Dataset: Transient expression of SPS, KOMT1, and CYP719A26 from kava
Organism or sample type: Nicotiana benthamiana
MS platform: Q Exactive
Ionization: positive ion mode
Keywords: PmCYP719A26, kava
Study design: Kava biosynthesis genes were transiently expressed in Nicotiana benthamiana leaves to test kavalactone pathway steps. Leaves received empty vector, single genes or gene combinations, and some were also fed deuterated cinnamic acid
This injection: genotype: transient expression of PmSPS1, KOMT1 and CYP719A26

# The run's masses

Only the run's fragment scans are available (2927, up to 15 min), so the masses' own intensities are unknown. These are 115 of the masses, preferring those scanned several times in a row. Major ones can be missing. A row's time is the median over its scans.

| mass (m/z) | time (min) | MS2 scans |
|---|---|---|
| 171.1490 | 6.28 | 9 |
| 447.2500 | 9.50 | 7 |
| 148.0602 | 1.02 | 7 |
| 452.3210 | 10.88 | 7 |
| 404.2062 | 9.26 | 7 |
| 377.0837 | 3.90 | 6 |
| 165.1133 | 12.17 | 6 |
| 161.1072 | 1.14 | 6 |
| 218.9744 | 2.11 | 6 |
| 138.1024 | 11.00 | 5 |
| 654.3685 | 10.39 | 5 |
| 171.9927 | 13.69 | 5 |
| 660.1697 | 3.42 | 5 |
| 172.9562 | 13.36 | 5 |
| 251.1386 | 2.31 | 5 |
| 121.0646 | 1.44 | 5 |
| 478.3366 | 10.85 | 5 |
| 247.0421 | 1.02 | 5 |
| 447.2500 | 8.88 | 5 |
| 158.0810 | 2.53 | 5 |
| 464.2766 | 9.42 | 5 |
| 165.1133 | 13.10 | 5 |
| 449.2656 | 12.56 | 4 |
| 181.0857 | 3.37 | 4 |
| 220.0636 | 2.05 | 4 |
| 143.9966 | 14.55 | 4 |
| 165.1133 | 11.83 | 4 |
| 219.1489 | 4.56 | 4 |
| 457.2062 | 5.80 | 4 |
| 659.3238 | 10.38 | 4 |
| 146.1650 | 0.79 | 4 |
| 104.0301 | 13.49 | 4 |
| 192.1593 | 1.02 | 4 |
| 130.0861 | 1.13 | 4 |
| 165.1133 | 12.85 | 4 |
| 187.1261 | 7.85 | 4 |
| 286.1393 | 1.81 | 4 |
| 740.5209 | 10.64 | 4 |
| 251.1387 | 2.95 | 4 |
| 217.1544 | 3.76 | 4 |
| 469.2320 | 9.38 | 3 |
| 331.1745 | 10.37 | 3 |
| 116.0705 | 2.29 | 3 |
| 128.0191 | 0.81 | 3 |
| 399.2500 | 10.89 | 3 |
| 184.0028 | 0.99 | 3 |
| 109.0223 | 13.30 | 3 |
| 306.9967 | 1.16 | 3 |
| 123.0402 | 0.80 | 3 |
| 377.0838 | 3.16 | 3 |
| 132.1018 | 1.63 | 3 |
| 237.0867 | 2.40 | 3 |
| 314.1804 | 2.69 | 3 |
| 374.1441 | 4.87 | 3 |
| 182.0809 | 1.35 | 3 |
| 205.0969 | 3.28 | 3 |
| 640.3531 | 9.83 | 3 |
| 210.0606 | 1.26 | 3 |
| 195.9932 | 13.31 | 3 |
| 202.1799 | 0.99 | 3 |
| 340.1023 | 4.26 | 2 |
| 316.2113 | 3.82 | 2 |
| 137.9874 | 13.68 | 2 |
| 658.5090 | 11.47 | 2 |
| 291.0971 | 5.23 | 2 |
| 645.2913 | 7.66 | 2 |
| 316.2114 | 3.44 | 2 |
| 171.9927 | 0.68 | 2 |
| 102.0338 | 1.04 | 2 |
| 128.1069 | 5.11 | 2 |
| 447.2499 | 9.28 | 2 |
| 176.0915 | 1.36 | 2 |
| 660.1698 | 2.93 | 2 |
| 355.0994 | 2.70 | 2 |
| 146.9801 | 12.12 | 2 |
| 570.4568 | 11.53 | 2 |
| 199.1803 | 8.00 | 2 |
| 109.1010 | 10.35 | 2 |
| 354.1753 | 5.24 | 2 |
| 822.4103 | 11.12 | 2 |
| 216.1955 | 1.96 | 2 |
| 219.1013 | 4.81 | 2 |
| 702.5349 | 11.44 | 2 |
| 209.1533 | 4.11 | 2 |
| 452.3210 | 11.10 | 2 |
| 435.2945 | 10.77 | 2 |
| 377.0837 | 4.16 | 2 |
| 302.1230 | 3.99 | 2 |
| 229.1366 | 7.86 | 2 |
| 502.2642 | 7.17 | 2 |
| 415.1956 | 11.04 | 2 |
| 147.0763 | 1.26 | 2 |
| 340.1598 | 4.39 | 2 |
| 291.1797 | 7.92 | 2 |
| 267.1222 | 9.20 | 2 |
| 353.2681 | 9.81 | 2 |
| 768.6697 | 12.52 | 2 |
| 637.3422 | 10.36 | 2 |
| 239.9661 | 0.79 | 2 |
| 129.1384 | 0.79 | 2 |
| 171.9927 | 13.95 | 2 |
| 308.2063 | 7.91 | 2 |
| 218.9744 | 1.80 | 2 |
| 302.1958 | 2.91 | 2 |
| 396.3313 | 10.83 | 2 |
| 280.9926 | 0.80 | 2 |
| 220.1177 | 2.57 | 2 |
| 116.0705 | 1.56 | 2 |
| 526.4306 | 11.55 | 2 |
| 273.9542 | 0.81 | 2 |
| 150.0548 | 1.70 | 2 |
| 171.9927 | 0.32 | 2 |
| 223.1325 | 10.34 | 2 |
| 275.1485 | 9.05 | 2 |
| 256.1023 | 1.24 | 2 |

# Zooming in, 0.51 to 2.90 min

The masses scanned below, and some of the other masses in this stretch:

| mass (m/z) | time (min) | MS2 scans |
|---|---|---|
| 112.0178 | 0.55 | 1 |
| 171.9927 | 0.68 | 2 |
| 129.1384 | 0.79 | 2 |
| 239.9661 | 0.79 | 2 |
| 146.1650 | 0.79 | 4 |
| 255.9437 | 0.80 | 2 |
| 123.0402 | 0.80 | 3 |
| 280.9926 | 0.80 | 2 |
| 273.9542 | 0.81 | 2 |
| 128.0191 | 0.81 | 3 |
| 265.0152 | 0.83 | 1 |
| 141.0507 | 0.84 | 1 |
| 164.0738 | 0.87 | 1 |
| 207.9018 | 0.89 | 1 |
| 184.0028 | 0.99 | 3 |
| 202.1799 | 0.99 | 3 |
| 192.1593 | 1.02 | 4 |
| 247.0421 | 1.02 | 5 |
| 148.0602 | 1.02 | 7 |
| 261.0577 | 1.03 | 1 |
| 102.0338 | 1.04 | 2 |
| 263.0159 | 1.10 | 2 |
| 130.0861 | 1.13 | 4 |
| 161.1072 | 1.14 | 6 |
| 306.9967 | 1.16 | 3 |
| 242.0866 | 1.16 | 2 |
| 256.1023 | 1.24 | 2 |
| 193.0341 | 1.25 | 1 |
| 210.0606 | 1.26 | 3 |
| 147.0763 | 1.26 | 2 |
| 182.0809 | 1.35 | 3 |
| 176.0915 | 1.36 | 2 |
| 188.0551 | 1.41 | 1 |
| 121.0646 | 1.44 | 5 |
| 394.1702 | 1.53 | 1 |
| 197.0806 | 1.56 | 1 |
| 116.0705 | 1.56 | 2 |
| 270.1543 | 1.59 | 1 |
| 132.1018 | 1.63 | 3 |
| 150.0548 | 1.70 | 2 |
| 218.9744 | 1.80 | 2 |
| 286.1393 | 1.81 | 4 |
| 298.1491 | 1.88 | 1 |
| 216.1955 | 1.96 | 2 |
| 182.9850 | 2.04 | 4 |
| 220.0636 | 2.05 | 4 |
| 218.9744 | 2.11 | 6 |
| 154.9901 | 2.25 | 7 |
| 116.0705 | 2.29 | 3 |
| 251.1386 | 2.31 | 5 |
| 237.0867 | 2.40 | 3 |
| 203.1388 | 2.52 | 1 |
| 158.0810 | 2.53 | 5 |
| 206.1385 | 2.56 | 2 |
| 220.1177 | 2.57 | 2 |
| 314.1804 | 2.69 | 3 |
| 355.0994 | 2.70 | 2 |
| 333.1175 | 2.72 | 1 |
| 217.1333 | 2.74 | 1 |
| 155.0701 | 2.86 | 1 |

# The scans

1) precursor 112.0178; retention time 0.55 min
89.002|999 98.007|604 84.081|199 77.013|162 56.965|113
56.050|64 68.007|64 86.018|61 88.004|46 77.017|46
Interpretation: Unassigned.

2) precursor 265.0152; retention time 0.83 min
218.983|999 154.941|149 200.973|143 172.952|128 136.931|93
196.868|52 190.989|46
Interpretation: Reads as metal adduct ion. Estimated probability 0.66.

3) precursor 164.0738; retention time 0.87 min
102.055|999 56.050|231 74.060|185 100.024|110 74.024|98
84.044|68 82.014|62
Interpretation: C6H14NO2S, seen as [M]+. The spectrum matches S-methylmethionine, C[S+](C)CCC(N)C(=O)O (MSI level 2). Isomers are not excluded.
Peaks:
- m/z 56.050 C3H6N+
- m/z 74.024 C2H4NO2+ (C4H10S lost)
- m/z 74.060 C3H8NO+ (C3H6OS lost)
- m/z 84.044 C4H6NO+
- m/z 102.055 C4H8NO2+ (C2H6S lost)

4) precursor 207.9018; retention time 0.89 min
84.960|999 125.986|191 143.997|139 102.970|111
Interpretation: Reads as inorganic or metal-containing ion. Estimated probability 0.65.

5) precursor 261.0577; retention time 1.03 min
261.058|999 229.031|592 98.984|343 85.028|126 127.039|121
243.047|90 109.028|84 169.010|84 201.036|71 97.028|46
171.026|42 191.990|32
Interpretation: Likely formula C8H14O8 ([M+Na]+, ion C8H14NaO8+). Estimated probability 0.92.
Peaks:
- m/z 85.028 C4H5O2+
- m/z 97.028 C5H5O2+
- m/z 109.028 C6H5O2+
- m/z 127.039 C6H7O3+
- m/z 169.010 C5H6NaO5+ (C3H8O3 lost)
- m/z 171.026 C5H8NaO5+ (C3H6O3 lost)
- m/z 201.036 C6H10NaO6+ (C2H4O2 lost)
- m/z 229.031 C7H10NaO7+ (CH4O lost)
- m/z 243.047 C8H12NaO7+ (H2O lost)
- m/z 261.058 C8H14NaO8+ precursor

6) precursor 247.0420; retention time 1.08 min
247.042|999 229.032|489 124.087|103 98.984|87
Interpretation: Likely formula C7H12O8 ([M+Na]+, ion C7H12NaO8+). Estimated probability 0.97.
Peaks:
- m/z 229.032 C7H10NaO7+ (H2O lost)
- m/z 247.042 C7H12NaO8+ precursor
Structure candidates for C7H12O8 [M+Na]+, most likely first:
- 2,3,4,5,6-pentahydroxy-7-oxoheptanoic acid, O=CC(O)C(O)C(O)C(O)C(O)C(=O)O 0.08
- 2,3-dihydroxy-3-(3,4,5-trihydroxyoxolan-2-yl)propanoic acid, O=C(O)C(O)C(O)C1OC(O)C(O)C1O 0.07
- 2,3,4,5-tetrahydroxyheptanedioic acid, O=C(O)CC(O)C(O)C(O)C(O)C(=O)O 0.04
- none of these 0.81

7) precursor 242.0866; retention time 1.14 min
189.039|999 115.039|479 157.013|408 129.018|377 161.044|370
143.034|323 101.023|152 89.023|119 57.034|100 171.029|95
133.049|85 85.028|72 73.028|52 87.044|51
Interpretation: Likely formula C7H12O8 ([M+NH4]+, ion C7H16NO8+). Estimated probability 1.00.
Peaks:
- m/z 57.034 C3H5O+
- m/z 73.028 C3H5O2+
- m/z 85.028 C4H5O2+
- m/z 87.044 C4H7O2+
- m/z 89.023 C3H5O3+
- m/z 101.023 C4H5O3+
- m/z 115.039 C5H7O3+
- m/z 129.018 C5H5O4+
- m/z 133.049 C5H9O4+
- m/z 143.034 C6H7O4+
- m/z 157.013 C6H5O5+
- m/z 161.044 C6H9O5+
- m/z 171.029 C7H7O5+
- m/z 189.039 C7H9O6+ (2 H2O + NH3 lost)
Structure candidates for C7H12O8 [M+NH4]+, most likely first:
- 2,3,5-trihydroxy-4-methoxyhexanedioic acid, COC(C(O)C(=O)O)C(O)C(O)C(=O)O 0.07
- 3,4,5,6-tetrahydroxy-4-methoxyoxane-2-carboxylic acid, COC1(O)C(O)C(O)OC(C(=O)O)C1O 0.04
- 3,4,5,6-tetrahydroxy-3-methoxyoxane-2-carboxylic acid, COC1(O)C(C(=O)O)OC(O)C(O)C1O 0.04
- 2,3,4-trihydroxy-5-methoxyhexanedioic acid, COC(C(=O)O)C(O)C(O)C(O)C(=O)O (in silico) 0.03
- none of these 0.82

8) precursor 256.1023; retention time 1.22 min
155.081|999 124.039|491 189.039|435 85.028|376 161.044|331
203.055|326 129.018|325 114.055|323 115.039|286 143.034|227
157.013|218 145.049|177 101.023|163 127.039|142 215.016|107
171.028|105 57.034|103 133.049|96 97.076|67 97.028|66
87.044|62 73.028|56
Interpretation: The ion is C8H18NO8+. Estimated probability 1.00.
Peaks:
- m/z 57.034 C3H5O+
- m/z 73.028 C3H5O2+
- m/z 85.028 C4H5O2+
- m/z 87.044 C4H7O2+
- m/z 97.028 C5H5O2+
- m/z 101.023 C4H5O3+
- m/z 115.039 C5H7O3+
- m/z 127.039 C6H7O3+
- m/z 129.018 C5H5O4+
- m/z 133.049 C5H9O4+
- m/z 143.034 C6H7O4+
- m/z 145.049 C6H9O4+
- m/z 157.013 C6H5O5+
- m/z 161.044 C6H9O5+
- m/z 171.028 C7H7O5+
- m/z 189.039 C7H9O6+
- m/z 203.055 C8H11O6+ (2 H2O + NH3 lost)

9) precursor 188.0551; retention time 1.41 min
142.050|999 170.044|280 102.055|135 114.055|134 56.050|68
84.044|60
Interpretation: The ion is C7H10NO5+. Estimated probability 1.00. Likely class: Carboxylic acids and derivatives.
Peaks:
- m/z 56.050 C3H6N+
- m/z 84.044 C4H6NO+
- m/z 102.055 C4H8NO2+ (C3H2O3 lost)
- m/z 114.055 C5H8NO2+ (C2H2O3 lost)
- m/z 142.050 C6H8NO3+ (CH2O2 lost)
- m/z 170.044 C7H8NO4+ (H2O lost)
Structure candidates for C7H9NO5 [M+H]+, most likely first:
- Macpca, O=C(O)CC(=O)NC1(C(=O)O)CC1 0.25
- none of these 0.75

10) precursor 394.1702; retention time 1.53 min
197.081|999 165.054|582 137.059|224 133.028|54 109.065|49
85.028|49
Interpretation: Likely formula C16H24O10 ([M+NH4]+, ion C16H28NO10+). Estimated probability 0.98.
Peaks:
- m/z 85.028 C4H5O2+
- m/z 109.065 C7H9O+
- m/z 133.028 C8H5O2+
- m/z 137.059 C8H9O2+
- m/z 165.054 C9H9O3+
- m/z 197.081 C10H13O4+
Structure candidates for C16H24O10 [M+NH4]+, most likely first:
- Guaiacylglycerol 2-glucoside, COc1cc(C(O)C(CO)OC2OC(CO)C(O)C(O)C2O)ccc1O 0.06
- COc1cc(C(O)C(O)CO)ccc1OC1OC(CO)C(O)C(O)C1O 0.06
- none of these 0.88

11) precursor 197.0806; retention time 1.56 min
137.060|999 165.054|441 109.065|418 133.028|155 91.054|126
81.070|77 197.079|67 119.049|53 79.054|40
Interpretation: Level 3: related to the [M+H]+ ion of 2,6-Dimethoxy-4-methylphenol, COc1cc(C)cc(OC)c1O, with +CO (+27.9949 Da). That gives C10H12O4 ([M+H]+). The formula is firmer than the structure.
Peaks:
- m/z 79.054 C6H7+
- m/z 81.070 C6H9+
- m/z 91.054 C7H7+
- m/z 109.065 C7H9O+ (C3H4O3 lost)
- m/z 119.049 C8H7O+ (C2H6O3 lost)
- m/z 137.060 C8H9O2+ (C2H4O2 lost)
- m/z 165.054 C9H9O3+ (CH4O lost)
- m/z 197.079 C10H13O4+ precursor

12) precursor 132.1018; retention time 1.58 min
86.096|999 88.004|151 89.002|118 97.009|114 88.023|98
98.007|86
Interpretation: Likely formula C6H13NO2 ([M+H]+, ion C6H14NO2+). Estimated probability 0.99. Likely class: Carboxylic acids and derivatives.
Peaks:
- m/z 86.096 C5H12N+ (CH2O2 lost)
Structure candidates for C6H13NO2 [M+H]+, most likely first:
- Leucine, CC(C)CC(N)C(=O)O 0.07
- Isoleucine, CCC(C)C(N)C(=O)O 0.06
- Norleucine, CCCCC(N)C(=O)O 0.04
- none of these 0.83

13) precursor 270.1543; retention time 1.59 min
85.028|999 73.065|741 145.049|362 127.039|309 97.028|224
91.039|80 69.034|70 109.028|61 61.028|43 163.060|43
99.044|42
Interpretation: Likely formula C10H20O7 ([M+NH4]+, ion C10H24NO7+). Estimated probability 0.99.
Peaks:
- m/z 61.028 C2H5O2+
- m/z 69.034 C4H5O+
- m/z 73.065 C4H9O+
- m/z 85.028 C4H5O2+
- m/z 91.039 C3H7O3+
- m/z 97.028 C5H5O2+
- m/z 99.044 C5H7O2+
- m/z 109.028 C6H5O2+
- m/z 127.039 C6H7O3+
- m/z 145.049 C6H9O4+
Structure candidates for C10H20O7 [M+NH4]+, most likely first:
- 2,3-Butanediol glucoside, CC(O)C(C)OC1OC(CO)C(O)C(O)C1O 0.08
- 2-(3-hydroxybutoxy)-6-(hydroxymethyl)oxane-3,4,5-triol, CC(O)CCOC1OC(CO)C(O)C(O)C1O 0.05
- none of these 0.87

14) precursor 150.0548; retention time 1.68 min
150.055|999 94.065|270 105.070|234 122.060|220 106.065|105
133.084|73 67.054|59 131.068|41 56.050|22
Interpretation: The ion is C8H8NO2+. Estimated probability 1.00.
Peaks:
- m/z 67.054 C5H7+ (C3HNO2 lost)
- m/z 94.065 C6H8N+ (C2O2 lost)
- m/z 106.065 C7H8N+ (CO2 lost)
- m/z 122.060 C7H8NO+ (CO lost)
- m/z 150.055 C8H8NO2+ precursor
Structure candidates for C8H9NO3 [M+H-H2O]+, most likely first:
- Pyridoxal, Cc1ncc(CO)c(C=O)c1O 0.46
- none of these 0.54

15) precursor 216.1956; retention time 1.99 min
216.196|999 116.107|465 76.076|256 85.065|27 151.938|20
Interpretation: Likely formula C12H25NO2 ([M+H]+, ion C12H26NO2+). Estimated probability 0.99.
Peaks:
- m/z 76.076 C3H10NO+
- m/z 85.065 C5H9O+
- m/z 116.107 C6H14NO+
- m/z 216.196 C12H26NO2+ precursor

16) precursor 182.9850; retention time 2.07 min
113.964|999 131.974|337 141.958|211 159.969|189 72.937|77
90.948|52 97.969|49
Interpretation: Reads as inorganic or metal-containing ion. Estimated probability 0.80.

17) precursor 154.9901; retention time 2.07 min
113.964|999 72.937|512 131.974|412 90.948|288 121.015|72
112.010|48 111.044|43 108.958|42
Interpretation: Reads as inorganic or metal-containing ion. Estimated probability 0.80.

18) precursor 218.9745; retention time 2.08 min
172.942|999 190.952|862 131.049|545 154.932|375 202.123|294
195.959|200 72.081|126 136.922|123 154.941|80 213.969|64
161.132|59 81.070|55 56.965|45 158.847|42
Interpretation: Reads as inorganic or metal-containing ion. Estimated probability 0.80.

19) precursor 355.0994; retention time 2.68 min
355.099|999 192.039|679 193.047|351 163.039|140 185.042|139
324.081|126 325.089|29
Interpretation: Tentatively Leonuriside A, COc1cc(O)cc(OC)c1OC1OC(CO)C(O)C(O)C1O or a related isomer (C14H20O9, [M+Na]+). Estimated probability 0.52.
Peaks:
- m/z 163.039 C9H7O3+
- m/z 185.042 C6H10NaO5+
- m/z 192.039 C8H9NaO4+•
- m/z 193.047 C8H10NaO4+
- m/z 324.081 C13H17NaO8+•
- m/z 325.089 C13H18NaO8+ (CH2O lost)
- m/z 355.099 C14H20NaO9+ precursor
Structure candidates for C14H20O9 [M+Na]+, most likely first:
- Leonuriside A, COc1cc(O)cc(OC)c1OC1OC(CO)C(O)C(O)C1O 0.32
- Koaburaside, COc1cc(OC2OC(CO)C(O)C(O)C2O)cc(OC)c1O 0.16
- none of these 0.52

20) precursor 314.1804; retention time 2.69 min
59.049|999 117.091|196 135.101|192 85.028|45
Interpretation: Likely formula C12H24O8 ([M+NH4]+, ion C12H28NO8+). Estimated probability 0.99. Likely class: Organooxygen compounds.
Peaks:
- m/z 59.049 C3H7O+
- m/z 85.028 C4H5O2+
- m/z 117.091 C6H13O2+
- m/z 135.101 C6H15O3+

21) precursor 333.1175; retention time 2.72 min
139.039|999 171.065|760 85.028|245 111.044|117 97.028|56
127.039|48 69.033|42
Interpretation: Appears at about the same time as scan 19, and the two masses fit one molecule, C14H20O9, as [M+Na]+ there and [M+H]+ here. So this ion is probably C14H21O9+.
Peaks:
- m/z 69.033 C4H5O+
- m/z 85.028 C4H5O2+
- m/z 97.028 C5H5O2+
- m/z 111.044 C6H7O2+
- m/z 127.039 C6H7O3+
- m/z 139.039 C7H7O3+
- m/z 171.065 C8H11O4+
Structure candidates for C14H20O9 [M+H]+, most likely first:
- Koaburaside, COc1cc(OC2OC(CO)C(O)C(O)C2O)cc(OC)c1O 0.07
- Leonuriside A, COc1cc(O)cc(OC)c1OC1OC(CO)C(O)C(O)C1O 0.03
- none of these 0.90

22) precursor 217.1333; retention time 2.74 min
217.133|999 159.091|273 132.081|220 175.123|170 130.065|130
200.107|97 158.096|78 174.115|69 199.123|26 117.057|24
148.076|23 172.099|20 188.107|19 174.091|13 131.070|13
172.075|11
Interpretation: Likely formula C13H16N2O ([M+H]+, ion C13H17N2O+). Estimated probability 0.80.
Peaks:
- m/z 130.065 C9H8N+ (C4H9NO lost)
- m/z 132.081 C9H10N+ (C4H7NO lost)
- m/z 148.076 C9H10NO+ (C4H7N lost)
- m/z 158.096 C11H12N+ (C2H5NO lost)
- m/z 159.091 C10H11N2+ (C3H6O lost)
- m/z 172.075 C11H10NO+ (C2H7N lost)
- m/z 174.091 C11H12NO+ (C2H5N lost)
- m/z 174.115 C11H14N2+•
- m/z 175.123 C11H15N2+ (C2H2O lost)
- m/z 188.107 C12H14NO+ (CH3N lost)
- m/z 199.123 C13H15N2+ (H2O lost)
- m/z 200.107 C13H14NO+ (NH3 lost)
- m/z 217.133 C13H17N2O+ precursor

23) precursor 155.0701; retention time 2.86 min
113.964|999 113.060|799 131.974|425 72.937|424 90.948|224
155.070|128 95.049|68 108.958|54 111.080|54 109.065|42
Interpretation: The ion is C8H11O3+. Some main peaks are unassigned, so the spectrum may be mixed.

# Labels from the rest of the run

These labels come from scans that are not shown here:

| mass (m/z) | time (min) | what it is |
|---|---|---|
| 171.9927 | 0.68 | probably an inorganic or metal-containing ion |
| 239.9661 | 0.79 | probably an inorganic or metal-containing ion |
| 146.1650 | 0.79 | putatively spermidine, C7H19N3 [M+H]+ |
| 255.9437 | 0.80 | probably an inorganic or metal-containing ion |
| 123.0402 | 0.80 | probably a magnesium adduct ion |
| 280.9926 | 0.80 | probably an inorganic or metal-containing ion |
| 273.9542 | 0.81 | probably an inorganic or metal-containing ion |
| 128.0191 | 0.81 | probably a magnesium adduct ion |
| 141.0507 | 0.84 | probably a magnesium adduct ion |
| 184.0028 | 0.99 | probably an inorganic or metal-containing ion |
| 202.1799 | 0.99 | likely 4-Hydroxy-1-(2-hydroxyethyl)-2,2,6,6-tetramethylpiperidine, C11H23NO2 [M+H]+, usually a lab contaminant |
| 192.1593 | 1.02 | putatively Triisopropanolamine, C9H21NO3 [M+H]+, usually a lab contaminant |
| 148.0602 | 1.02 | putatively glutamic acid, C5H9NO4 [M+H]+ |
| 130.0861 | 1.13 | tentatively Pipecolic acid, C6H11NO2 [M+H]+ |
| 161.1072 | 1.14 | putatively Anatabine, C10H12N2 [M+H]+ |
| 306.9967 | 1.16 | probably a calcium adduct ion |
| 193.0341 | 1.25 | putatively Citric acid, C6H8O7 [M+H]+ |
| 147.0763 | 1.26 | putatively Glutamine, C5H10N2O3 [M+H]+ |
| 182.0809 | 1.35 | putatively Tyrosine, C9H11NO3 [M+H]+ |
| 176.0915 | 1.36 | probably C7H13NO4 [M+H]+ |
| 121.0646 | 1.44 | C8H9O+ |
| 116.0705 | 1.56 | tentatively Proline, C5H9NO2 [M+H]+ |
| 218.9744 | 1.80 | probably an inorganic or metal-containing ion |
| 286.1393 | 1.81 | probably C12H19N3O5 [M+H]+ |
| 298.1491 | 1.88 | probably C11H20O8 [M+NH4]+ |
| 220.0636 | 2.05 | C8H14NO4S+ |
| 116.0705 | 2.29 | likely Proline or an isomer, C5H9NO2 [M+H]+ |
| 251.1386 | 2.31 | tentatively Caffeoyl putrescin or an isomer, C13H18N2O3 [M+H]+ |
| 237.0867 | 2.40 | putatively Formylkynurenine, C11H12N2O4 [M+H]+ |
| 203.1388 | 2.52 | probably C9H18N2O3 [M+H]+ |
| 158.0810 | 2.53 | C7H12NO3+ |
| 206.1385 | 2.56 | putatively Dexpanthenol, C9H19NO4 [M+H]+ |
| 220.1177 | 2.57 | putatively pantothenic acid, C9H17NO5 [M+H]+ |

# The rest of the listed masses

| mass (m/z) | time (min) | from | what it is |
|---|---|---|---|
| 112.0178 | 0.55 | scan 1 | unassigned |
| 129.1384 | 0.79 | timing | probably [M+H-NH3]+ of the molecule that gives 146.1650 (putatively spermidine) |
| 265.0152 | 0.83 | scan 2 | probably a metal adduct ion |
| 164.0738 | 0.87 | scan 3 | putatively S-methylmethionine, C6H14NO2S [M]+ |
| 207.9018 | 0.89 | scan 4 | probably an inorganic or metal-containing ion |
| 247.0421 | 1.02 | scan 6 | probably C7H12O8 [M+Na]+ |
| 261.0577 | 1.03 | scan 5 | probably C8H14O8 [M+Na]+ |
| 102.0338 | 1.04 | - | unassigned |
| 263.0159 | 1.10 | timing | probably [M+K]+ of the molecule that gives 242.0866 (C7H12O8) |
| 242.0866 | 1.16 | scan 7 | probably C7H12O8 [M+NH4]+ |
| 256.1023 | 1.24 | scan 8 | C8H18NO8+ |
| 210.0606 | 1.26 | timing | probably [M+NH4]+ of the molecule that gives 193.0341 (putatively Citric acid) |
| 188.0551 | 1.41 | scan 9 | C7H10NO5+ |
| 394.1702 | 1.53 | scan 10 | probably C16H24O10 [M+NH4]+ |
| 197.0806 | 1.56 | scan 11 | probably C10H12O4 [M+H]+ |
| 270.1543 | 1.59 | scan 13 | probably C10H20O7 [M+NH4]+ |
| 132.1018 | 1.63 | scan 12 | probably C6H13NO2 [M+H]+ |
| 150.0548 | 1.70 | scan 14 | C8H8NO2+ |
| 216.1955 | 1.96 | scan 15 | probably C12H25NO2 [M+H]+ |
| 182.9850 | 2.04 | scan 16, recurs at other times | probably an inorganic or metal-containing ion (perhaps background, or a peak's tail) |
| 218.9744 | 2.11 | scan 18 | probably an inorganic or metal-containing ion |
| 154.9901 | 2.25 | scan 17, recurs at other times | probably an inorganic or metal-containing ion (perhaps background, or a peak's tail) |
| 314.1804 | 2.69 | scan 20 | probably C12H24O8 [M+NH4]+ |
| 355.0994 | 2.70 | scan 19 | tentatively Leonuriside A or an isomer, C14H20O9 [M+Na]+ |
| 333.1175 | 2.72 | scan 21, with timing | probably [M+H]+ of the molecule that gives 355.0994 (tentatively Leonuriside A or an isomer) |
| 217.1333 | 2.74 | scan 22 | probably C13H16N2O [M+H]+ |
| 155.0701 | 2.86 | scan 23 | probably C8H11O3+ (the spectrum may be mixed) |

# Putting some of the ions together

- At 0.79 min, 2 masses probably come from one molecule, putatively spermidine (C7H19N3): 146.1650 [M+H]+ and 129.1384 [M+H-NH3]+.
- At 1.16 min, 2 masses probably come from one molecule, C7H12O8: 242.0866 [M+NH4]+ and 263.0159 [M+K]+.
- At 1.25 min, 2 masses probably come from one molecule, putatively Citric acid (C6H8O7): 193.0341 [M+H]+ and 210.0606 [M+NH4]+.
- At 2.70 min, 2 masses probably come from one molecule, tentatively Leonuriside A or an isomer (C14H20O9): 355.0994 [M+Na]+ and 333.1175 [M+H]+.